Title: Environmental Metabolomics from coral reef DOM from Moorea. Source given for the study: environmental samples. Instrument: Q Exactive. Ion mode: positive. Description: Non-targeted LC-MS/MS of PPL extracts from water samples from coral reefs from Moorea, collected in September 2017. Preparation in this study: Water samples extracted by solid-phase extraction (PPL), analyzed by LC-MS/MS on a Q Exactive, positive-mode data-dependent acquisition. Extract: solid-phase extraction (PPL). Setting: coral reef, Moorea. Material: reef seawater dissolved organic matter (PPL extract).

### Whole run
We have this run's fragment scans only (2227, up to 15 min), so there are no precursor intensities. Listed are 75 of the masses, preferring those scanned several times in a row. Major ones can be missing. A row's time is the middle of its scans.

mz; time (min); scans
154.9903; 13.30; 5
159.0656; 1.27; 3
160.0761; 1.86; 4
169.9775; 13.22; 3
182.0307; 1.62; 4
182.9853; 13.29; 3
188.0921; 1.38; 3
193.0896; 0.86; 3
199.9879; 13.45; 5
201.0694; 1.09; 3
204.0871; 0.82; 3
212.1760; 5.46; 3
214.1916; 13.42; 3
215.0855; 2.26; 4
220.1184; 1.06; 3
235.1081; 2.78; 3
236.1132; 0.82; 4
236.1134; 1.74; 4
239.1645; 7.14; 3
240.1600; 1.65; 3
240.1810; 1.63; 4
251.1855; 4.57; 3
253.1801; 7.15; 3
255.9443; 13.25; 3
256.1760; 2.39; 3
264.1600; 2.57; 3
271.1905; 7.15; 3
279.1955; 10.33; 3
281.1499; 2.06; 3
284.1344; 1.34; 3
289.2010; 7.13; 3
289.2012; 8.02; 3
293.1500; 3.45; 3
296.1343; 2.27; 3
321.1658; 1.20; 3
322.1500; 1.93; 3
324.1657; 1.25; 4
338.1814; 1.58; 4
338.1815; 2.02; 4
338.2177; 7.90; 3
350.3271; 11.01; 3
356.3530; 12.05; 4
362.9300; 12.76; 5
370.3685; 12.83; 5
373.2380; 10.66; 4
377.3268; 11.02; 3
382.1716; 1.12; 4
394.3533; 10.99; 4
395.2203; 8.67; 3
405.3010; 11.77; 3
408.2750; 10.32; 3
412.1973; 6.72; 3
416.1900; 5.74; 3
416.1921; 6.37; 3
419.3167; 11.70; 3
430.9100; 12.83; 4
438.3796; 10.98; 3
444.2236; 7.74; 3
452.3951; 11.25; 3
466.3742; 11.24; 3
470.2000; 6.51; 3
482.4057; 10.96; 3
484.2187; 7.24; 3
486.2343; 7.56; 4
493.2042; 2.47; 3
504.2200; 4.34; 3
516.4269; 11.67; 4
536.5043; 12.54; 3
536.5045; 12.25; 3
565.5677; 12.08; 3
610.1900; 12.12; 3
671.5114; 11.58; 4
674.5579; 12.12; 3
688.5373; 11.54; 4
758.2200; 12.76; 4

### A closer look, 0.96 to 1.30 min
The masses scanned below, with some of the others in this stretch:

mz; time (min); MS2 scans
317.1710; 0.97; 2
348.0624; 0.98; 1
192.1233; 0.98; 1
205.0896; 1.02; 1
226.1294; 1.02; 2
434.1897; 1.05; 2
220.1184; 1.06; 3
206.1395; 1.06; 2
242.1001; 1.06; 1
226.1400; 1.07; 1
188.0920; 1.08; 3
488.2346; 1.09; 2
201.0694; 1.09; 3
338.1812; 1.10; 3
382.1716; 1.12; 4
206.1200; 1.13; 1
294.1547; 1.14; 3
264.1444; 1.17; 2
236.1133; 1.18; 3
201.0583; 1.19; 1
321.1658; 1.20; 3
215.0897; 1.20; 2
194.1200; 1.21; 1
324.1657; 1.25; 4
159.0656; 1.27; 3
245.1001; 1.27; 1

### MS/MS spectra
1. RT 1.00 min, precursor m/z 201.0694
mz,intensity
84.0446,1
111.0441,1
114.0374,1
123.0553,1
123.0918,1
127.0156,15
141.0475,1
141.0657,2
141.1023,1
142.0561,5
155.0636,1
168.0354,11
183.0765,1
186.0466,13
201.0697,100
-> C8H13N2O2S+; most likely C8H12N2O2S as [M+H]+. No structure assigned. A better scan would help confirm this.
Peak assignments:
- 111.0441: C6H7O2+
- 123.0553: C6H7N2O+
- 123.0918: C7H11N2+
- 141.0475: C6H9N2S+
- 141.0657: C6H9N2O2+
- 141.1023: C7H13N2O+
- 155.0636: C7H11N2S+
- 168.0354: C7H8N2OS+•
- 186.0466: C7H10N2O2S+•
- 201.0697: C8H13N2O2S+ (precursor)

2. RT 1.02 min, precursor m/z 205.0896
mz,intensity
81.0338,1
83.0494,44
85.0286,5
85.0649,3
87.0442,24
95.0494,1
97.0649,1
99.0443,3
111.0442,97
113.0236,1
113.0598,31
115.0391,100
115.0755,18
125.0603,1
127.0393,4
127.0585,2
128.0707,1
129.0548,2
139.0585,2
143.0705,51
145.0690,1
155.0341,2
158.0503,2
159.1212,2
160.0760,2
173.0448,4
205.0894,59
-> Best ion formula, uncertain: C9H17O3S+.
Peak assignments:
- 83.0494: C5H7O+
- 85.0286: C4H5O2+
- 87.0442: C4H7O2+
- 111.0442: C6H7O2+
- 113.0598: C6H9O2+
- 115.0391: C5H7O3+
- 115.0755: C6H11O2+
- 143.0705: C7H11O3+
- 205.0894: C9H17O3S+ (precursor)
Chance of each structure for C9H17O3S [M]+:
- 0.14 COC(=O)CCC(=O)CC[S+](C)C (in silico)
- 0.86 other

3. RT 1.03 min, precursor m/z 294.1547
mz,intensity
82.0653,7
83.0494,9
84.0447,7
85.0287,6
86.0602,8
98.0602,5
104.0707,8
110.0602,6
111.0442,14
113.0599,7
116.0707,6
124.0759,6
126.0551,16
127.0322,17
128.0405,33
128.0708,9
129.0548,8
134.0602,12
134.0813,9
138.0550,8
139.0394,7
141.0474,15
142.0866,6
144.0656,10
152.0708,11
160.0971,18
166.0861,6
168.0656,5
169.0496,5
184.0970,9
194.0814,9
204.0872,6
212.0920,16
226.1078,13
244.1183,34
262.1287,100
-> C12H24NO7+; most likely C12H23NO7 as [M+H]+. No structure assigned. Likely class: Organooxygen compounds.
Peak assignments:
- 82.0653: C5H8N+
- 83.0494: C5H7O+
- 84.0447: C4H6NO+
- 85.0287: C4H5O2+
- 86.0602: C4H8NO+
- 98.0602: C5H8NO+
- 104.0707: C4H10NO2+
- 110.0602: C6H8NO+
- 111.0442: C6H7O2+
- 113.0599: C6H9O2+
- 116.0707: C5H10NO2+
- 124.0759: C7H10NO+
- 126.0551: C6H8NO2+
- 128.0708: C6H10NO2+
- 129.0548: C6H9O3+
- 134.0602: C8H8NO+
- 134.0813: C5H12NO3+
- 138.0550: C7H8NO2+
- 139.0394: C7H7O3+
- 142.0866: C7H12NO2+
- 144.0656: C6H10NO3+
- 152.0708: C8H10NO2+
- 160.0971: C7H14NO3+
- 166.0861: C9H12NO2+
- 184.0970: C9H14NO3+
- 194.0814: C10H12NO3+
- 204.0872: C8H14NO5+
- 212.0920: C10H14NO4+
- 226.1078: C11H16NO4+
- 244.1183: C11H18NO5+
- 262.1287: C11H20NO6+

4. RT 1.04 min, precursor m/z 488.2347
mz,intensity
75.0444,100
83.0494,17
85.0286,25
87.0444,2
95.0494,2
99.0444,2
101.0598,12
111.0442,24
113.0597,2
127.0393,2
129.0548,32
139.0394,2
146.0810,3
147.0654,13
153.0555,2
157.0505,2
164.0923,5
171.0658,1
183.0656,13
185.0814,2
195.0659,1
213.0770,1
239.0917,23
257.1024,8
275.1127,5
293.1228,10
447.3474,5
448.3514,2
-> [M+NH4]+ of C19H34O13; a weak lead is COC1OC(C)C(OC2OC(C)C(O)C(O)C2O)C(OC2OC(C)C(O)C(O)C2O)C1O or something close to it.
Peak assignments:
- 75.0444: C3H7O2+
- 83.0494: C5H7O+
- 85.0286: C4H5O2+
- 101.0598: C5H9O2+
- 111.0442: C6H7O2+
- 129.0548: C6H9O3+
- 147.0654: C6H11O4+
- 164.0923: C6H14NO4+
- 183.0656: C9H11O4+
- 239.0917: C12H15O5+
- 257.1024: C12H17O6+
- 293.1228: C12H21O8+

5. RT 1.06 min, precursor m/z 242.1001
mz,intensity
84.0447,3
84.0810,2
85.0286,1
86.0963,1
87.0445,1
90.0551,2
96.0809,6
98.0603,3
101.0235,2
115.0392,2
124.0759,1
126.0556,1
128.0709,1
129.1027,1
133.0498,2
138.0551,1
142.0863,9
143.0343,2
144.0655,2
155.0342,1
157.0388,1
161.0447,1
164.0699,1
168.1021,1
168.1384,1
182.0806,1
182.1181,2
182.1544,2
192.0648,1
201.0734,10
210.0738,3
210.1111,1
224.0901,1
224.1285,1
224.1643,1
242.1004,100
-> Best ion formula, uncertain: C9H17NNaO5+.
Peak assignments:
- 84.0447: C4H6NO+
- 84.0810: C5H10N+
- 85.0286: C4H5O2+
- 86.0963: C5H12N+
- 87.0445: C4H7O2+
- 90.0551: C3H8NO2+
- 96.0809: C6H10N+
- 98.0603: C5H8NO+
- 101.0235: C4H5O3+
- 115.0392: C5H7O3+
- 124.0759: C7H10NO+
- 126.0556: C6H8NO2+
- 128.0709: C6H10NO2+
- 133.0498: C5H9O4+
- 138.0551: C7H8NO2+
- 142.0863: C7H12NO2+
- 143.0343: C6H7O4+
- 144.0655: C6H10NO3+
- 155.0342: C7H7O4+
- 161.0447: C6H9O5+
- 164.0699: C9H10NO2+
- 168.1021: C9H14NO2+
- 182.0806: C9H12NO3+
- 201.0734: C7H14NaO5+
- 210.0738: C8H13NNaO4+
- 224.0901: C9H15NNaO4+
- 242.1004: C9H17NNaO5+ (precursor)

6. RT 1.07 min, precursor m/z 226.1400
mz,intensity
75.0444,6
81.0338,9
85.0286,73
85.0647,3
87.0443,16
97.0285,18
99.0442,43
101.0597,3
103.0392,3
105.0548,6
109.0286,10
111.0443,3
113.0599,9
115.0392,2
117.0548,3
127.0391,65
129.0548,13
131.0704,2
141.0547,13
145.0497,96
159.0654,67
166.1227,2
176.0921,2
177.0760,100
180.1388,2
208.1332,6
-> By mass alone: 105.0548 C4H9O3+, 87.0443 C4H7O2+, 75.0444 C3H7O2+.

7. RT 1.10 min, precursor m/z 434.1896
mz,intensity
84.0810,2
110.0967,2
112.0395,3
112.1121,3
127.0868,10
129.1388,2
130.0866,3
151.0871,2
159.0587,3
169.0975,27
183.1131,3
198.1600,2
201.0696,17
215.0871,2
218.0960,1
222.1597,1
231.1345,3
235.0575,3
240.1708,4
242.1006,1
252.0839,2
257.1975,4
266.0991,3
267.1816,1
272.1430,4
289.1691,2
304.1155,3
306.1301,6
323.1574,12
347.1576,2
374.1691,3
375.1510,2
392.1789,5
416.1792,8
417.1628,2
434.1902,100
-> C17H32N5O4S2+; most likely C17H31N5O4S2 as [M+H]+. No structure assigned. Likely class: Carboxylic acids and derivatives.
Peak assignments:
- 84.0810: C5H10N+
- 110.0967: C7H12N+
- 112.0395: C5H6NO2+
- 112.1121: C7H14N+
- 127.0868: C6H11N2O+
- 129.1388: C7H17N2+
- 130.0866: C6H12NO2+
- 151.0871: C8H11N2O+
- 159.0587: C6H11N2OS+
- 169.0975: C8H13N2O2+
- 183.1131: C9H15N2O2+
- 198.1600: C10H20N3O+
- 222.1597: C12H20N3O+
- 231.1345: C10H19N2O4+
- 240.1708: C12H22N3O2+
- 242.1006: C15H16NS+
- 257.1975: C12H25N4O2+
- 266.0991: C9H20N3O2S2+
- 267.1816: C13H23N4O2+
- 272.1430: C12H22N3O2S+
- 289.1691: C12H25N4O2S+
- 304.1155: C12H22N3O2S2+
- 306.1301: C12H24N3O2S2+
- 323.1574: C12H27N4O2S2+
- 347.1576: C14H27N4O2S2+
- 374.1691: C15H28N5O2S2+
- 392.1789: C15H30N5O3S2+
- 416.1792: C17H30N5O3S2+
- 417.1628: C17H29N4O4S2+
- 434.1902: C17H32N5O4S2+ (precursor)

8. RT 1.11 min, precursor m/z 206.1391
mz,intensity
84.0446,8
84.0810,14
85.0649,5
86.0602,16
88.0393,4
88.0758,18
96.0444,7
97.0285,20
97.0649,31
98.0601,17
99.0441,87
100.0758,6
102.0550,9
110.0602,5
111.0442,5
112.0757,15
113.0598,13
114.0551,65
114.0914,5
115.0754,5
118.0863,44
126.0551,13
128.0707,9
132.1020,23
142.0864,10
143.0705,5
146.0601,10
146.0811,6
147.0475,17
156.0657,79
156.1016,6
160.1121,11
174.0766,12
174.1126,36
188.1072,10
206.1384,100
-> The ion is C9H20NO4+.
Peak assignments:
- 84.0446: C4H6NO+
- 84.0810: C5H10N+
- 85.0649: C5H9O+
- 86.0602: C4H8NO+
- 88.0393: C3H6NO2+
- 88.0758: C4H10NO+
- 96.0444: C5H6NO+
- 97.0285: C5H5O2+
- 97.0649: C6H9O+
- 98.0601: C5H8NO+
- 99.0441: C5H7O2+
- 100.0758: C5H10NO+
- 102.0550: C4H8NO2+
- 110.0602: C6H8NO+
- 111.0442: C6H7O2+
- 112.0757: C6H10NO+
- 113.0598: C6H9O2+
- 114.0914: C6H12NO+
- 115.0754: C6H11O2+
- 118.0863: C5H12NO2+
- 126.0551: C6H8NO2+
- 128.0707: C6H10NO2+
- 132.1020: C6H14NO2+
- 142.0864: C7H12NO2+
- 143.0705: C7H11O3+
- 146.0811: C6H12NO3+
- 156.1016: C8H14NO2+
- 174.1126: C8H16NO3+
- 206.1384: C9H20NO4+ (precursor)

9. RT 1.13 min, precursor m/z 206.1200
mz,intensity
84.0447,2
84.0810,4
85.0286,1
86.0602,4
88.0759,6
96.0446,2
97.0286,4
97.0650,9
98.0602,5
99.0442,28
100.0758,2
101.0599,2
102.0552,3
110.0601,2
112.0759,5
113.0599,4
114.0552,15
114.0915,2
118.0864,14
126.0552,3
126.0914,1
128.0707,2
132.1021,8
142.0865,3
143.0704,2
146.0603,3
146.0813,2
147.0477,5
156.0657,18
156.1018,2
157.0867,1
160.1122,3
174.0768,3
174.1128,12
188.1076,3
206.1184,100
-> C12H16NO2+; most likely C12H15NO2 as [M+H]+. No structure assigned.
Peak assignments:
- 84.0447: C4H6NO+
- 84.0810: C5H10N+
- 85.0286: C4H5O2+
- 86.0602: C4H8NO+
- 88.0759: C4H10NO+
- 96.0446: C5H6NO+
- 97.0286: C5H5O2+
- 97.0650: C6H9O+
- 98.0602: C5H8NO+
- 99.0442: C5H7O2+
- 100.0758: C5H10NO+
- 101.0599: C5H9O2+
- 102.0552: C4H8NO2+
- 110.0601: C6H8NO+
- 112.0759: C6H10NO+
- 113.0599: C6H9O2+
- 114.0552: C5H8NO2+
- 114.0915: C6H12NO+
- 118.0864: C5H12NO2+
- 126.0552: C6H8NO2+
- 126.0914: C7H12NO+
- 128.0707: C6H10NO2+
- 142.0865: C7H12NO2+
- 146.0603: C9H8NO+
- 156.1018: C8H14NO2+
- 160.1122: C11H14N+
- 188.1076: C12H14NO+
- 206.1184: C12H16NO2+ (precursor)

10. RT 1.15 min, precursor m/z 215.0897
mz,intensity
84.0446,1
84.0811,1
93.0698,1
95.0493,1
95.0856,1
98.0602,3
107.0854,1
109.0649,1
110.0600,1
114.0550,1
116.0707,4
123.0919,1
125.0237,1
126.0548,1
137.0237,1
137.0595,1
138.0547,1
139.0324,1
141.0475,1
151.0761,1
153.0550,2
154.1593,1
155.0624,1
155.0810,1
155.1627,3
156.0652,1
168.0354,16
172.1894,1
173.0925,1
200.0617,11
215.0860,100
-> By mass alone: 98.0602 C5H8NO+, 84.0811 C5H10N+.

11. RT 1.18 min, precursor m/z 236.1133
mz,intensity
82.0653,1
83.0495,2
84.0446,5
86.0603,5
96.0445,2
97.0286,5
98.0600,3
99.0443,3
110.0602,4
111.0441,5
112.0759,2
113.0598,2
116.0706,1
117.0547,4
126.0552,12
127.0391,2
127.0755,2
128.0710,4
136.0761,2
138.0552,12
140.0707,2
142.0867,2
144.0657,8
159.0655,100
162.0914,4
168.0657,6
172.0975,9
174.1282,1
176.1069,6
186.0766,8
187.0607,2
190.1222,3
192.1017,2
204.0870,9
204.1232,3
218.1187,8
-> Best ion formula, uncertain: C9H18NO6+.
Peak assignments:
- 84.0446: C4H6NO+
- 86.0603: C4H8NO+
- 97.0286: C5H5O2+
- 111.0441: C6H7O2+
- 117.0547: C5H9O3+
- 126.0552: C6H8NO2+
- 138.0552: C7H8NO2+
- 144.0657: C6H10NO3+
- 159.0655: C7H11O4+
- 168.0657: C8H10NO3+
- 172.0975: C8H14NO3+
- 186.0766: C8H12NO4+
- 204.0870: C8H14NO5+
Chance of each structure:
- 0.19 triacetin, CC(=O)OCC(COC(C)=O)OC(C)=O as [M+NH4]+
- 0.08 Methyl 2-acetamido-2-deoxy-glucopyranoside, COC1OC(CO)C(O)C(O)C1NC(C)=O as [M+H]+
- 0.73 other

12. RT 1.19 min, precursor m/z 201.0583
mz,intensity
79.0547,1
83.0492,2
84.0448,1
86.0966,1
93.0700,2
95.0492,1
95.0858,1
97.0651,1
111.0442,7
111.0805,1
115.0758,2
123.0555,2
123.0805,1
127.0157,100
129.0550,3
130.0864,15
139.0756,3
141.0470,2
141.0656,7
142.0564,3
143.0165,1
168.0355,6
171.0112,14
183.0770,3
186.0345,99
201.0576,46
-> Best ion formula, uncertain: C9H13O3S+. A better scan would help confirm this.

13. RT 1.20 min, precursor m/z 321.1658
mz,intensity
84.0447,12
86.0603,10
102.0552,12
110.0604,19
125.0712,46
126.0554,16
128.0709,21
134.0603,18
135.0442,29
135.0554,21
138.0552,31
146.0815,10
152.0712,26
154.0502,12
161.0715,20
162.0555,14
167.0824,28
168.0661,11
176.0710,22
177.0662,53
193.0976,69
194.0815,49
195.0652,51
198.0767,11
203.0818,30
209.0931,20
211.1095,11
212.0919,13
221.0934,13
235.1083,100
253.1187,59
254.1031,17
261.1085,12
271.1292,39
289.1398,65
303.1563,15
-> C13H25N2O7+; most likely C13H24N2O7 as [M+H]+. No structure assigned.
Peak assignments:
- 84.0447: C4H6NO+
- 86.0603: C4H8NO+
- 102.0552: C4H8NO2+
- 110.0604: C6H8NO+
- 125.0712: C6H9N2O+
- 126.0554: C6H8NO2+
- 128.0709: C6H10NO2+
- 134.0603: C8H8NO+
- 135.0442: C8H7O2+
- 135.0554: C7H7N2O+
- 138.0552: C7H8NO2+
- 146.0815: C6H12NO3+
- 152.0712: C8H10NO2+
- 154.0502: C7H8NO3+
- 161.0715: C9H9N2O+
- 162.0555: C9H8NO2+
- 167.0824: C8H11N2O2+
- 168.0661: C8H10NO3+
- 176.0710: C10H10NO2+
- 193.0976: C10H13N2O2+
- 194.0815: C10H12NO3+
- 195.0652: C10H11O4+
- 203.0818: C11H11N2O2+
- 209.0931: C10H13N2O3+
- 212.0919: C10H14NO4+
- 235.1083: C12H15N2O3+
- 253.1187: C12H17N2O4+
- 254.1031: C12H16NO5+
- 261.1085: C10H17N2O6+
- 271.1292: C12H19N2O5+
- 289.1398: C12H21N2O6+
- 303.1563: C13H23N2O6+

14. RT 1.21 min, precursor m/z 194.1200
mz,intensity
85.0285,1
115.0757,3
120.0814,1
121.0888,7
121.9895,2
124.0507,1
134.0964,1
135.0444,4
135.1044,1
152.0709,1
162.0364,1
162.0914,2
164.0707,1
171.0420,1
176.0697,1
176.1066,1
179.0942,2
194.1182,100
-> C11H16NO2+; most likely C11H15NO2 as [M+H]+. No structure assigned.
Peak assignments:
- 85.0285: C4H5O2+
- 115.0757: C6H11O2+
- 120.0814: C8H10N+
- 121.0888: C8H11N+•
- 134.0964: C9H12N+
- 135.0444: C8H7O2+
- 152.0709: C8H10NO2+
- 162.0914: C10H12NO+
- 164.0707: C9H10NO2+
- 176.1066: C11H14NO+
- 179.0942: C10H13NO2+•
- 194.1182: C11H16NO2+ (precursor)

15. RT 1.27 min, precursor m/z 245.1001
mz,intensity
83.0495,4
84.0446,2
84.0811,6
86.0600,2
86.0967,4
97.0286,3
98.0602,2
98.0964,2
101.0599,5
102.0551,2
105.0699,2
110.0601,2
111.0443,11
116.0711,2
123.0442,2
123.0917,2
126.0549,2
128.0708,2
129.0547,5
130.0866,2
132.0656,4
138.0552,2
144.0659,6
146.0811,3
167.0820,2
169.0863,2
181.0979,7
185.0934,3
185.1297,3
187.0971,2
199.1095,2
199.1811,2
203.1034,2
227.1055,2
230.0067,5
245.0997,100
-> By mass alone: 167.0820 C8H11N2O2+, 138.0552 C7H8NO2+, 129.0547 C6H9O3+, 128.0708 C6H10NO2+, 126.0549 C6H8NO2+, 123.0917 C7H11N2+, 116.0711 C5H10NO2+, 110.0601 C6H8NO+, 105.0699 C8H9+, 102.0551 C4H8NO2+, 101.0599 C5H9O2+, 98.0964 C6H12N+, 98.0602 C5H8NO+, 86.0967 C5H12N+, 86.0600 C4H8NO+, 84.0811 C5H10N+, 84.0446 C4H6NO+, 83.0495 C5H7O+.

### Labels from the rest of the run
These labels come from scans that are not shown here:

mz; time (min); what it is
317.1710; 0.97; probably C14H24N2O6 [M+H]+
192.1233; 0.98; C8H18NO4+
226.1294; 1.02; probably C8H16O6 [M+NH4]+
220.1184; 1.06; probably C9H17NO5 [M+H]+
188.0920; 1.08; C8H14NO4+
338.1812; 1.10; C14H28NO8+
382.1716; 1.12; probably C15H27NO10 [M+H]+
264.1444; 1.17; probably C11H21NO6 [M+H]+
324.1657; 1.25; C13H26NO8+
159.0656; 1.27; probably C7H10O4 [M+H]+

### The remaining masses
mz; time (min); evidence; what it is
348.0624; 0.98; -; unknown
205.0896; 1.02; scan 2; tentatively C9H17O3S+
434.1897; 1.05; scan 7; probably C17H31N5O4S2 [M+H]+
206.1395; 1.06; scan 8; C9H20NO4+
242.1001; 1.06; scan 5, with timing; probably [M+Na]+ of the molecule that gives 220.1184 (C9H17NO5)
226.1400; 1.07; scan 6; unknown
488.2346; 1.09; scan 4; tentatively COC1OC(C)C(OC2OC(C)C(O)C(O)C2O)C(OC2OC(C)C(O)C(O)C2O)C1O or an isomer, C19H34O13 [M+NH4]+
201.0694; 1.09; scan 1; probably C8H12N2O2S [M+H]+
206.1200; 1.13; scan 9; probably C12H15NO2 [M+H]+
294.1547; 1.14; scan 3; probably C12H23NO7 [M+H]+
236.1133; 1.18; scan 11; tentatively C9H18NO6+
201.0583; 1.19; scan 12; tentatively C9H13O3S+
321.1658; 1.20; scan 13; probably C13H24N2O7 [M+H]+
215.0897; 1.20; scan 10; unknown
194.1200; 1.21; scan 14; probably C11H15NO2 [M+H]+
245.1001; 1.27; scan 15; unknown

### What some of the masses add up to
- At 1.06 min, 2 masses probably come from one molecule, C9H17NO5: 220.1184 [M+H]+ and 242.1001 [M+Na]+.